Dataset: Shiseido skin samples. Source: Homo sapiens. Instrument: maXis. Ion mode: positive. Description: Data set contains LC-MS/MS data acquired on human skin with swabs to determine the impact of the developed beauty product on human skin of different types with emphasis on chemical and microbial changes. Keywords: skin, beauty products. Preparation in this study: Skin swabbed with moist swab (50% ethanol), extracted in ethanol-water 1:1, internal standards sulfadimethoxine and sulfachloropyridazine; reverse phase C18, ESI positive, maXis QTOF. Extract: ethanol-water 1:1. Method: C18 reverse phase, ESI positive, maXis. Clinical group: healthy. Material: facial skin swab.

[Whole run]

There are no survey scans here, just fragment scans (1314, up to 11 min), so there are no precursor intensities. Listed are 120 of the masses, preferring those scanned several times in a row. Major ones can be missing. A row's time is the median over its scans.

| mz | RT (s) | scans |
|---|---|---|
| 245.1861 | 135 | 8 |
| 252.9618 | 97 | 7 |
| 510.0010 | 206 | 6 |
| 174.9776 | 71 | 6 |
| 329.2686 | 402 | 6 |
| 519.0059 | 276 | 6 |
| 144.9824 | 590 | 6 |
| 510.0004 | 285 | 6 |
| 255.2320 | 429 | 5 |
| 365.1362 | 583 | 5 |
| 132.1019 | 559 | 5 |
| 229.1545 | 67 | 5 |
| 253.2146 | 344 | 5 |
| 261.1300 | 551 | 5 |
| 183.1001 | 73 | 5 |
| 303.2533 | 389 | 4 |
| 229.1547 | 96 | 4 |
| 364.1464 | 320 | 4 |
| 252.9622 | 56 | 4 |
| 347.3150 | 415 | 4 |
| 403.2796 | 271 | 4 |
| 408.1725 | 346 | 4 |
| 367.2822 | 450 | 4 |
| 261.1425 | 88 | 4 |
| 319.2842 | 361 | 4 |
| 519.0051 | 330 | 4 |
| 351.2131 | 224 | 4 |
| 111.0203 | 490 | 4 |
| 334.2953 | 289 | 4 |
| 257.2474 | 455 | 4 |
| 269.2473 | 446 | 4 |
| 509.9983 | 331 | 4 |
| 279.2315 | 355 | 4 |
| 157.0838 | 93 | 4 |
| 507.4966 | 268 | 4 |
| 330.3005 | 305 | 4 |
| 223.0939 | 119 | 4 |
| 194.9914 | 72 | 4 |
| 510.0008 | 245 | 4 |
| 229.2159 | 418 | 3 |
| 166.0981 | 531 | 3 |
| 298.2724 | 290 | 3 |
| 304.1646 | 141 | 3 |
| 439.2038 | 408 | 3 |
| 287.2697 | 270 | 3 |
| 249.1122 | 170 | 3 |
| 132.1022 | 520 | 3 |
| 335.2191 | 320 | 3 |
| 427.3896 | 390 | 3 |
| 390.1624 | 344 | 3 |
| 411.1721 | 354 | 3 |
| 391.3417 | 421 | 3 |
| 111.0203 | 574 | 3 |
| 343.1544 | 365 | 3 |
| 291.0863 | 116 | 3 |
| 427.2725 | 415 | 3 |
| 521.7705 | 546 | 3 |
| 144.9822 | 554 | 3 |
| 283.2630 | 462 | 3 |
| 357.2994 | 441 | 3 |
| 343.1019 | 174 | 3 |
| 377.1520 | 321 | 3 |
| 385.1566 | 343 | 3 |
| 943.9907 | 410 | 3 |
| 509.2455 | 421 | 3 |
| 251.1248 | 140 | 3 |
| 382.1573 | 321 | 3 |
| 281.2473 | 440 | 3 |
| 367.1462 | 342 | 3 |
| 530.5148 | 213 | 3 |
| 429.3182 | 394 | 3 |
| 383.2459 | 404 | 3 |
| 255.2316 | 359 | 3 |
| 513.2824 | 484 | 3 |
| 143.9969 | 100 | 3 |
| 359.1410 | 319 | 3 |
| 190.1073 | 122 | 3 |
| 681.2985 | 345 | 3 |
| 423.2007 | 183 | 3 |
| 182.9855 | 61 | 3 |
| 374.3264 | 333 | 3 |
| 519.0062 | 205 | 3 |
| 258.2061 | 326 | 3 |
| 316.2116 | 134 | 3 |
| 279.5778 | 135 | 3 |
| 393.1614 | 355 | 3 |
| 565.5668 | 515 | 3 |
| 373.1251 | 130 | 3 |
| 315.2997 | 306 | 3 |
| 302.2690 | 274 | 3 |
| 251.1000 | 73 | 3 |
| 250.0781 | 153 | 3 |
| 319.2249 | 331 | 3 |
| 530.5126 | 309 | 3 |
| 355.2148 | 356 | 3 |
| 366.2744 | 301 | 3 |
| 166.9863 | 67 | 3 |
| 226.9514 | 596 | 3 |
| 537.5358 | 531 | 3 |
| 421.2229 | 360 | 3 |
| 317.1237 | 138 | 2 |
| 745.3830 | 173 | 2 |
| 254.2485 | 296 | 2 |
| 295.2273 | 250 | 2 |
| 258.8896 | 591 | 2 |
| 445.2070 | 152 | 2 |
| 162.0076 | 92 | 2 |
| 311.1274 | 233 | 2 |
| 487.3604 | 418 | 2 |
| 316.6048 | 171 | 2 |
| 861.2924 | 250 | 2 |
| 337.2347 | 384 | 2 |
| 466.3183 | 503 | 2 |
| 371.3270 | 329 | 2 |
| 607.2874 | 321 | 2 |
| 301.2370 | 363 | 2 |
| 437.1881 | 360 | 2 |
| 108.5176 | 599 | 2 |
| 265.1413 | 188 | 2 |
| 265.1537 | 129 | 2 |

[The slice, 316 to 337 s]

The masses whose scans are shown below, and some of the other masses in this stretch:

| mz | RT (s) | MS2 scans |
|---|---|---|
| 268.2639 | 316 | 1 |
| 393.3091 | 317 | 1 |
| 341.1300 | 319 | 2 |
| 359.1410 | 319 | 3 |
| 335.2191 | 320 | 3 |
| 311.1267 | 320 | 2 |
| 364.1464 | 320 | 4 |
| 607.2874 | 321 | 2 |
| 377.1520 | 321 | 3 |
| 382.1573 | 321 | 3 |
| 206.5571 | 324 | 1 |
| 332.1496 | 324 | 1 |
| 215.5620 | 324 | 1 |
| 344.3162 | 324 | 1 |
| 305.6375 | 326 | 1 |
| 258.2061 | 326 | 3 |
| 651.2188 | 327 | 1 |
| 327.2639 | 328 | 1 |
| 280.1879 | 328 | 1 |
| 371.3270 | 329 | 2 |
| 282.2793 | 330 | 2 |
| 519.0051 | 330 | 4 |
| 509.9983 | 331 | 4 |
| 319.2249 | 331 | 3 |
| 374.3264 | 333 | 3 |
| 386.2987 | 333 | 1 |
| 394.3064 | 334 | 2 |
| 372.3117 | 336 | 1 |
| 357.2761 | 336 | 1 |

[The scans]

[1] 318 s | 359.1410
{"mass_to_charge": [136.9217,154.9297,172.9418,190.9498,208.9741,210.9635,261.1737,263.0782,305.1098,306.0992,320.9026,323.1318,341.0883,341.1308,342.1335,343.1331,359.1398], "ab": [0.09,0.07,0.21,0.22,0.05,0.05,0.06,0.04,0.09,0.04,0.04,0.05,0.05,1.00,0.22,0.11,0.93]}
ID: Mass differences fit H2O to 341.1308. Candidate ion formulas, none certain: C13H29O7P2+, score 0.09.

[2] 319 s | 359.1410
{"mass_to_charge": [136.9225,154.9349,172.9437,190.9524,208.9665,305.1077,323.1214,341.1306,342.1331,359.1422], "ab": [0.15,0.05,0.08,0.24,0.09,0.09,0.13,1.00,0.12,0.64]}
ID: Mass differences fit H2O to 341.1306, 2 H2O to 323.1214.

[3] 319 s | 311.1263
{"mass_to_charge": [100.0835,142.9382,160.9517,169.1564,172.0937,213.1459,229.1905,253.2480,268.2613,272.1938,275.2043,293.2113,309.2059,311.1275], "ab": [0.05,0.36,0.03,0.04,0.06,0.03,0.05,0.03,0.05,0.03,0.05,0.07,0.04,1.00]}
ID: Ion formula probably C19H19O4+. The call may need more than this one scan.

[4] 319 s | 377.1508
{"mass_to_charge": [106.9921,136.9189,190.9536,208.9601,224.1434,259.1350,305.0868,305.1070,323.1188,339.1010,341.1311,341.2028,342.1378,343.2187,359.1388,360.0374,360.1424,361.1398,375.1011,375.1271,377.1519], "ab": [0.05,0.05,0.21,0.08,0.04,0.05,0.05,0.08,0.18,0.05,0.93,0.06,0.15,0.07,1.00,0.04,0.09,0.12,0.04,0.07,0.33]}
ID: Ion formula probably C22H21N2O4+. This scan alone may not settle the call.
Candidates for C22H20N2O4 [M+H]+, with the chance of each: 2,5-bis(4-methylanilino)terephthalic acid, Cc1ccc(Nc2cc(C(=O)O)c(Nc3ccc(C)cc3)cc2C(=O)O)cc1: 0.24; 2,5-bis(2-methylanilino)terephthalic acid, Cc1ccccc1Nc1cc(C(=O)O)c(Nc2ccccc2C)cc1C(=O)O: 0.06; not listed: 0.70
Peak assignments: 224.1434: C16H18N+; 305.1070: C22H13N2+; 323.1188: C22H15N2O+; 341.1311: C22H17N2O2+; 359.1388: C22H19N2O3+; 377.1519: C22H21N2O4+ (precursor)

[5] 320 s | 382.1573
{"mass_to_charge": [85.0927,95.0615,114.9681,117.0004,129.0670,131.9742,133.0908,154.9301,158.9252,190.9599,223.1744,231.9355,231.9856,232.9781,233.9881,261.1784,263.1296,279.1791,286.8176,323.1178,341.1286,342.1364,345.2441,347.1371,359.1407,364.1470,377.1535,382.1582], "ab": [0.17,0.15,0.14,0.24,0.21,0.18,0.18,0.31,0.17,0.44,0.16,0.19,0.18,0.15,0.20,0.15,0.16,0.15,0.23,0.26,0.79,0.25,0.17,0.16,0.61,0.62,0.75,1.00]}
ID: Mass differences fit H2O to 364.1470. Fragments with one fitting formula: 95.0615 C5H7N2+.

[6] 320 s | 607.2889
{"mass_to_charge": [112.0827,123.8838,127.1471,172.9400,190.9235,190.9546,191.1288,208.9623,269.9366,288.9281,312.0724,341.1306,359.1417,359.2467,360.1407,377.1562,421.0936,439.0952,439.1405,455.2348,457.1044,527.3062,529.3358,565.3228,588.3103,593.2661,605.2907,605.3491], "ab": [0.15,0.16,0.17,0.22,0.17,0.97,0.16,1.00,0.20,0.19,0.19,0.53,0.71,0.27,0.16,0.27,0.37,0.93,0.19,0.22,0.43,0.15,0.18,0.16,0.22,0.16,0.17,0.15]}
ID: Fragments with one fitting formula: 127.1471 C9H19+.

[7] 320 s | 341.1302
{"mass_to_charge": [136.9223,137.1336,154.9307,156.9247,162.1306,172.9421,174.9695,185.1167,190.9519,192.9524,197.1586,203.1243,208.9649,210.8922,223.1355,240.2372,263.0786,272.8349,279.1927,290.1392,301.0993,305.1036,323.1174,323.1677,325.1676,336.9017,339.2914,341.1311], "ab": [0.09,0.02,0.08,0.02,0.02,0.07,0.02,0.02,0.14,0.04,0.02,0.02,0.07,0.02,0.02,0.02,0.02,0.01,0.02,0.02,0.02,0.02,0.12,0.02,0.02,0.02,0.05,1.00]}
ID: Mass differences fit H2O to 323.1174. Fragments with one fitting formula: 137.1336 C10H17+.

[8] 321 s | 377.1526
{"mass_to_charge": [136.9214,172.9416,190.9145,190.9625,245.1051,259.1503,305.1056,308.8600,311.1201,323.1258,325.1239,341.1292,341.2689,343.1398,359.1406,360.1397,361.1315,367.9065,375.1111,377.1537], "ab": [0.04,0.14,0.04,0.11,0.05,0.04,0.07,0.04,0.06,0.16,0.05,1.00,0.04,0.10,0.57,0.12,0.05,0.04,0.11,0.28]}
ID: Ion formula probably C22H21N2O4+. This scan alone may not settle the call.
Candidates for C22H20N2O4 [M+H]+, with the chance of each: 2,5-bis(4-methylanilino)terephthalic acid, Cc1ccc(Nc2cc(C(=O)O)c(Nc3ccc(C)cc3)cc2C(=O)O)cc1: 0.24; 2,5-bis(2-methylanilino)terephthalic acid, Cc1ccccc1Nc1cc(C(=O)O)c(Nc2ccccc2C)cc1C(=O)O: 0.06; not listed: 0.70
Peak assignments: 259.1503: C20H19+; 305.1056: C22H13N2+; 311.1201: C21H15N2O+; 323.1258: C20H19O4+; 341.1292: C22H17N2O2+; 359.1406: C22H19N2O3+; 377.1537: C22H21N2O4+ (precursor)

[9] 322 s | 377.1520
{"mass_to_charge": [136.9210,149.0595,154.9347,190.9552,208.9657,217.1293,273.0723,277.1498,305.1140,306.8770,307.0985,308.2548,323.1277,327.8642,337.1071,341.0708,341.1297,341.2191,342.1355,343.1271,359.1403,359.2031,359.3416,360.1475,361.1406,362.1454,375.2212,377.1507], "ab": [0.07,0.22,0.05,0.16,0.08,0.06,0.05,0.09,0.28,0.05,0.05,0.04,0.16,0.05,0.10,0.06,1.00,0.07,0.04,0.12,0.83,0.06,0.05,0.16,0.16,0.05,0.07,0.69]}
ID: Ion formula probably C22H21N2O4+. This scan alone may not settle the call.
Candidates for C22H20N2O4 [M+H]+, with the chance of each: 2,5-bis(4-methylanilino)terephthalic acid, Cc1ccc(Nc2cc(C(=O)O)c(Nc3ccc(C)cc3)cc2C(=O)O)cc1: 0.24; 2,5-bis(2-methylanilino)terephthalic acid, Cc1ccccc1Nc1cc(C(=O)O)c(Nc2ccccc2C)cc1C(=O)O: 0.06; not listed: 0.70
Peak assignments: 149.0595: C9H9O2+; 305.1140: C20H17O3+; 307.0985: C19H15O4+; 323.1277: C20H19O4+; 341.1297: C22H17N2O2+; 359.1403: C22H19N2O3+; 377.1507: C22H21N2O4+ (precursor)

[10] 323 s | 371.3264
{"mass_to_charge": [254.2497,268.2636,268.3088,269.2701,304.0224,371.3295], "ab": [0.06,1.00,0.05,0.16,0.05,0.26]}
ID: Ion formula probably C21H43N2O3+.
Peak assignments: 254.2497: C16H32NO+; 268.2636: C17H34NO+; 371.3295: C21H43N2O3+ (precursor)

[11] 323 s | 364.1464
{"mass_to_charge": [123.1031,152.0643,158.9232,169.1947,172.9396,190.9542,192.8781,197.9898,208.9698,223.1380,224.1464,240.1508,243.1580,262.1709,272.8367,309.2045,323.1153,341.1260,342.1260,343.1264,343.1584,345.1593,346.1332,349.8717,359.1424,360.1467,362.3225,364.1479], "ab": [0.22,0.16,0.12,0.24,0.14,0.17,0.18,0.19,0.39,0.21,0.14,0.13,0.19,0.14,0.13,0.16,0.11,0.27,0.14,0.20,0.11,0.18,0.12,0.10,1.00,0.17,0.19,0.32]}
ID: Mass differences fit H2O to 346.1332.

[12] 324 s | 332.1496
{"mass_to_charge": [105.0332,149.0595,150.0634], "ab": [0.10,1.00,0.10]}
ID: Diethylene glycol dibenzoate, O=C(OCCOCCOC(=O)c1ccccc1)c1ccccc1; C18H18O5, [M+NH4]+. No standard was run. Class: Benzene and substituted derivatives.
Candidates for C18H18O5 [M+NH4]+, with the chance of each: Diethylene glycol dibenzoate, O=C(OCCOCCOC(=O)c1ccccc1)c1ccccc1: 0.97; not listed: 0.03
Peak assignments: 105.0332: C7H5O+ benzoyl; 149.0595: C9H9O2+ (piece *CCOC(=O)c1ccccc1)

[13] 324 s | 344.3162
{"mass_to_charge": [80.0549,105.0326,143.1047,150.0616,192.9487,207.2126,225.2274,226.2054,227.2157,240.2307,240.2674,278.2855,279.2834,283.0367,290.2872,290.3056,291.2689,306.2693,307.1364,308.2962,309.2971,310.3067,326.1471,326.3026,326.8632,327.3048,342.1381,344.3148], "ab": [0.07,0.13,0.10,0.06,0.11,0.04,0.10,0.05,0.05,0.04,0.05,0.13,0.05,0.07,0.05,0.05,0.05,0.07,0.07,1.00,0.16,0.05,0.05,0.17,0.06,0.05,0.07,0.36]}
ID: The ion is C20H42NO3+. This scan alone may not settle the call.
Peak assignments: 240.2307: C15H30NO+; 240.2674: C16H34N+; 278.2855: C19H36N+; 290.2872: C20H36N+; 291.2689: C20H35O+; 308.2962: C20H38NO+; 326.3026: C20H40NO2+; 344.3148: C20H42NO3+ (precursor)

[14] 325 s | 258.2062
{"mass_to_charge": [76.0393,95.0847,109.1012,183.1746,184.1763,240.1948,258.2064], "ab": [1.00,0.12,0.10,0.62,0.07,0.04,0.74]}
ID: Tentative: N-Lauroylglycine (C14H27NO3, [M+H]+), CCCCCCCCCCCC(=O)NCC(=O)O, or a close isomer. The spectrum does not place double bonds or branches.
Peak assignments: 76.0393: C2H6NO2+; 95.0847: C7H11+; 109.1012: C8H13+; 183.1746: C12H23O+; 258.2064: C14H28NO3+ (precursor)

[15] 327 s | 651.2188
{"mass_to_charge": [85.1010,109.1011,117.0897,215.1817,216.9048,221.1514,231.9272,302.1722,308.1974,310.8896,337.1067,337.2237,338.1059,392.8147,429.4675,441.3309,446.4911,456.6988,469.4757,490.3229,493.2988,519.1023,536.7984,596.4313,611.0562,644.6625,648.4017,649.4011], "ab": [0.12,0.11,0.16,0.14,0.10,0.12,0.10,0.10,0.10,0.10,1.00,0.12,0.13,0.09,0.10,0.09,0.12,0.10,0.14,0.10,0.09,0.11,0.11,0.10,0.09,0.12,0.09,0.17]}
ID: Appears at about the same time as scan 12, and the two masses fit one molecule, C18H18O5, as [M+NH4]+ there and [2M+Na]+ here. Diethylene glycol dibenzoate, O=C(OCCOCCOC(=O)c1ccccc1)c1ccccc1; C18H18O5, [2M+Na]+. No standard was run. Another ion of the same compound would help confirm this.
Peak assignments: 85.1010: C6H13+; 109.1011: C8H13+; 117.0897: C6H13O2+; 215.1817: C16H23+; 519.1023: C29H20NaO8+

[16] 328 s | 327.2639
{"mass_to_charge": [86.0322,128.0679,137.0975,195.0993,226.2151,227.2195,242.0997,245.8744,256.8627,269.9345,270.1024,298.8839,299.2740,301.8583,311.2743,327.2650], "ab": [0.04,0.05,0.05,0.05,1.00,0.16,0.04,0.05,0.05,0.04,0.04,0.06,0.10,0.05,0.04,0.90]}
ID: Ion formula probably C18H35N2O3+. This scan alone may not settle the call.
Peak assignments: 137.0975: C9H13O+; 226.2151: C14H28NO+; 327.2650: C18H35N2O3+ (precursor)

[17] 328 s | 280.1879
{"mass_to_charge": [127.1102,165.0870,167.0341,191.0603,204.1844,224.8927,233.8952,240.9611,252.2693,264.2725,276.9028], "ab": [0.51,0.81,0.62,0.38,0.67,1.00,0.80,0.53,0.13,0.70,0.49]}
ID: Comes out with scan 14, and the two masses fit one molecule, C14H27NO3, as [M+H]+ there and [M+Na]+ here. The ion is then C14H27NNaO3+.

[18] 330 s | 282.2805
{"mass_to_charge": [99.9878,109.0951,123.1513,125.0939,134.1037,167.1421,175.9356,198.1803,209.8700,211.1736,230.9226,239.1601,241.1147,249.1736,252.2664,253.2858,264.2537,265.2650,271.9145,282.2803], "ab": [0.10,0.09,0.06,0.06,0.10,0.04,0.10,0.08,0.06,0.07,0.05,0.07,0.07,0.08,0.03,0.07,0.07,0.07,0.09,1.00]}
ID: The ion is C18H36NO+. This scan alone may not settle the call.

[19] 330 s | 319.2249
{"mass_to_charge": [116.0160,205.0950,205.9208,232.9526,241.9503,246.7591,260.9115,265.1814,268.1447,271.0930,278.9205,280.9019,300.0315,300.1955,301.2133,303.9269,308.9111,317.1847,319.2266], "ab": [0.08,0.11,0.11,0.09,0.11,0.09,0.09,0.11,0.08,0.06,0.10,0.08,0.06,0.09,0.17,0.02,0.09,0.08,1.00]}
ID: Ion formula probably C18H32NaO3+. Another ion of the same compound would help confirm this.

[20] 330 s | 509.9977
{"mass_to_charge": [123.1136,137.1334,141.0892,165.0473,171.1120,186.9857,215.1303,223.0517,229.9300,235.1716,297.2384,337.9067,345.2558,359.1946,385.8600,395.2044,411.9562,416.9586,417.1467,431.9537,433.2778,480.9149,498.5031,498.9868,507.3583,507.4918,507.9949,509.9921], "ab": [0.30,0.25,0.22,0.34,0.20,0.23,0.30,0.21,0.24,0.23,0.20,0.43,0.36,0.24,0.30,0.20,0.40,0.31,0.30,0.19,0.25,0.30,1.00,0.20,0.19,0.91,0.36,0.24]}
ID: Mass differences fit C6H6 to 431.9537. Fragments with one fitting formula: 137.1334 C10H17+.

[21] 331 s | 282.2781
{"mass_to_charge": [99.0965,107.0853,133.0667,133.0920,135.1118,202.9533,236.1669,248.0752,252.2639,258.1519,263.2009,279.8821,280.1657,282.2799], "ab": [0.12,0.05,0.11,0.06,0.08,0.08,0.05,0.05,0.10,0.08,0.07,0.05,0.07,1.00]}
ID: The ion is C18H36NO+. This scan alone may not settle the call.

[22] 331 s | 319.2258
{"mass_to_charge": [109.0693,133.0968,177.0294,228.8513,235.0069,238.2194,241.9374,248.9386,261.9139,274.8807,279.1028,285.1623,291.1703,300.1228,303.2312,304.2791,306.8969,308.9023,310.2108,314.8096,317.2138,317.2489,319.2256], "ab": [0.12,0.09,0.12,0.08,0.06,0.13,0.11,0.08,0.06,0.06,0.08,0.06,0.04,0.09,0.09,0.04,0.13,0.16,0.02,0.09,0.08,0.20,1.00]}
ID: Ion formula probably C18H32NaO3+. Another ion of the same compound would help confirm this.

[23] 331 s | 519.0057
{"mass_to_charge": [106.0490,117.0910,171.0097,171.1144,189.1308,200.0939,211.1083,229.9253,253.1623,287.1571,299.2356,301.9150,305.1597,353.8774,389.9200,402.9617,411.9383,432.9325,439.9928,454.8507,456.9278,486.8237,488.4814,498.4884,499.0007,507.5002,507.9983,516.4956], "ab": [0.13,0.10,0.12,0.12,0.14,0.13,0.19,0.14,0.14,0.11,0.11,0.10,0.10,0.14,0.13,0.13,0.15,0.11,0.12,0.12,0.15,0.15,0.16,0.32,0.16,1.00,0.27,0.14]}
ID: Mass differences fit HF to 499.0007. Fragments with one fitting formula: 106.0490 C3H8NO3+.

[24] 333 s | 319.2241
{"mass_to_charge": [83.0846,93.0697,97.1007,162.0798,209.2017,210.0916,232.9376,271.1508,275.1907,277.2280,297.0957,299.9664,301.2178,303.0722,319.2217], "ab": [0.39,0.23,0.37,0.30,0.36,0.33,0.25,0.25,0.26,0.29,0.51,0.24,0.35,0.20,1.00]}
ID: Ion formula probably C18H32NaO3+. Another ion of the same compound would help confirm this. Much of the strong signal is not assigned to this ion.

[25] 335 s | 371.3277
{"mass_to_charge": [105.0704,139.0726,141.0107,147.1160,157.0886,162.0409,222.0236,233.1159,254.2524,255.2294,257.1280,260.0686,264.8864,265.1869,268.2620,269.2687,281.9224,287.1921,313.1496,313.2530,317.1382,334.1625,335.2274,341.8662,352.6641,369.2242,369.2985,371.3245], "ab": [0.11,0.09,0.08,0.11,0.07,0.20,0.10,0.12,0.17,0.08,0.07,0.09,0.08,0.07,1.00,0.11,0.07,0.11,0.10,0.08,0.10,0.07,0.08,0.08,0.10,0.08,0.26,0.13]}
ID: Ion formula probably C21H43N2O3+. This scan alone may not settle the call.
Peak assignments: 105.0704: C8H9+; 147.1160: C11H15+; 255.2294: C16H31O2+; 268.2620: C17H34NO+; 371.3245: C21H43N2O3+ (precursor)

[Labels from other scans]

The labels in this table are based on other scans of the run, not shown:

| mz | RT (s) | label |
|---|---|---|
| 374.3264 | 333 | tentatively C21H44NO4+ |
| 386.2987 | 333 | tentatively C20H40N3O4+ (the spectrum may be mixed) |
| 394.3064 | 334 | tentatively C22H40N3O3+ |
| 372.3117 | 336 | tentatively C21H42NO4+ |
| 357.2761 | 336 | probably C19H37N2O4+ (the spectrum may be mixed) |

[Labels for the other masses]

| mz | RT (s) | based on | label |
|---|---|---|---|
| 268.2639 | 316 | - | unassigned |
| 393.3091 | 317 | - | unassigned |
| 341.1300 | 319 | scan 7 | unassigned |
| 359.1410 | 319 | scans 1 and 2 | unassigned |
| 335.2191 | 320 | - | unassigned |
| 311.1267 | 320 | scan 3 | tentatively C19H19O4+ |
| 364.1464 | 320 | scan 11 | unassigned |
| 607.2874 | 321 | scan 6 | unassigned |
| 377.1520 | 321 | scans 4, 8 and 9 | tentatively C22H21N2O4+ |
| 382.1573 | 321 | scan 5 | unassigned |
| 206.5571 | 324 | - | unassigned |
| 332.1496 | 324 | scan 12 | Diethylene glycol dibenzoate, C18H18O5 [M+NH4]+, usually a lab contaminant |
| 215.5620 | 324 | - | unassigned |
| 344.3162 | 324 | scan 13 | probably C20H42NO3+ |
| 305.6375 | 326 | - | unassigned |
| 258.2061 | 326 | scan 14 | tentatively N-Lauroylglycine or an isomer, C14H27NO3 [M+H]+ |
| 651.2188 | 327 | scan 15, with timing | probably [2M+Na]+ of the molecule that gives 332.1496 (Diethylene glycol dibenzoate), usually a lab contaminant |
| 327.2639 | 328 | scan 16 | tentatively C18H35N2O3+ |
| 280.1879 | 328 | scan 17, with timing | probably [M+Na]+ of the molecule that gives 258.2061 (tentatively N-Lauroylglycine or an isomer) |
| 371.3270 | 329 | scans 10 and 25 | tentatively C21H43N2O3+ |
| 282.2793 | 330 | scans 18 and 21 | probably C18H36NO+ |
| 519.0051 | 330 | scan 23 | unassigned |
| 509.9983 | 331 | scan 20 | unassigned |
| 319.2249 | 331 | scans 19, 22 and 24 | tentatively C18H32NaO3+ |

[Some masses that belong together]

- At 324 s, 2 masses probably come from one molecule, Diethylene glycol dibenzoate (C18H18O5), usually a lab contaminant: 332.1496 [M+NH4]+ and 651.2188 [2M+Na]+.
- At 326 s, 2 masses probably come from one molecule, tentatively N-Lauroylglycine or an isomer (C14H27NO3): 258.2061 [M+H]+ and 280.1879 [M+Na]+.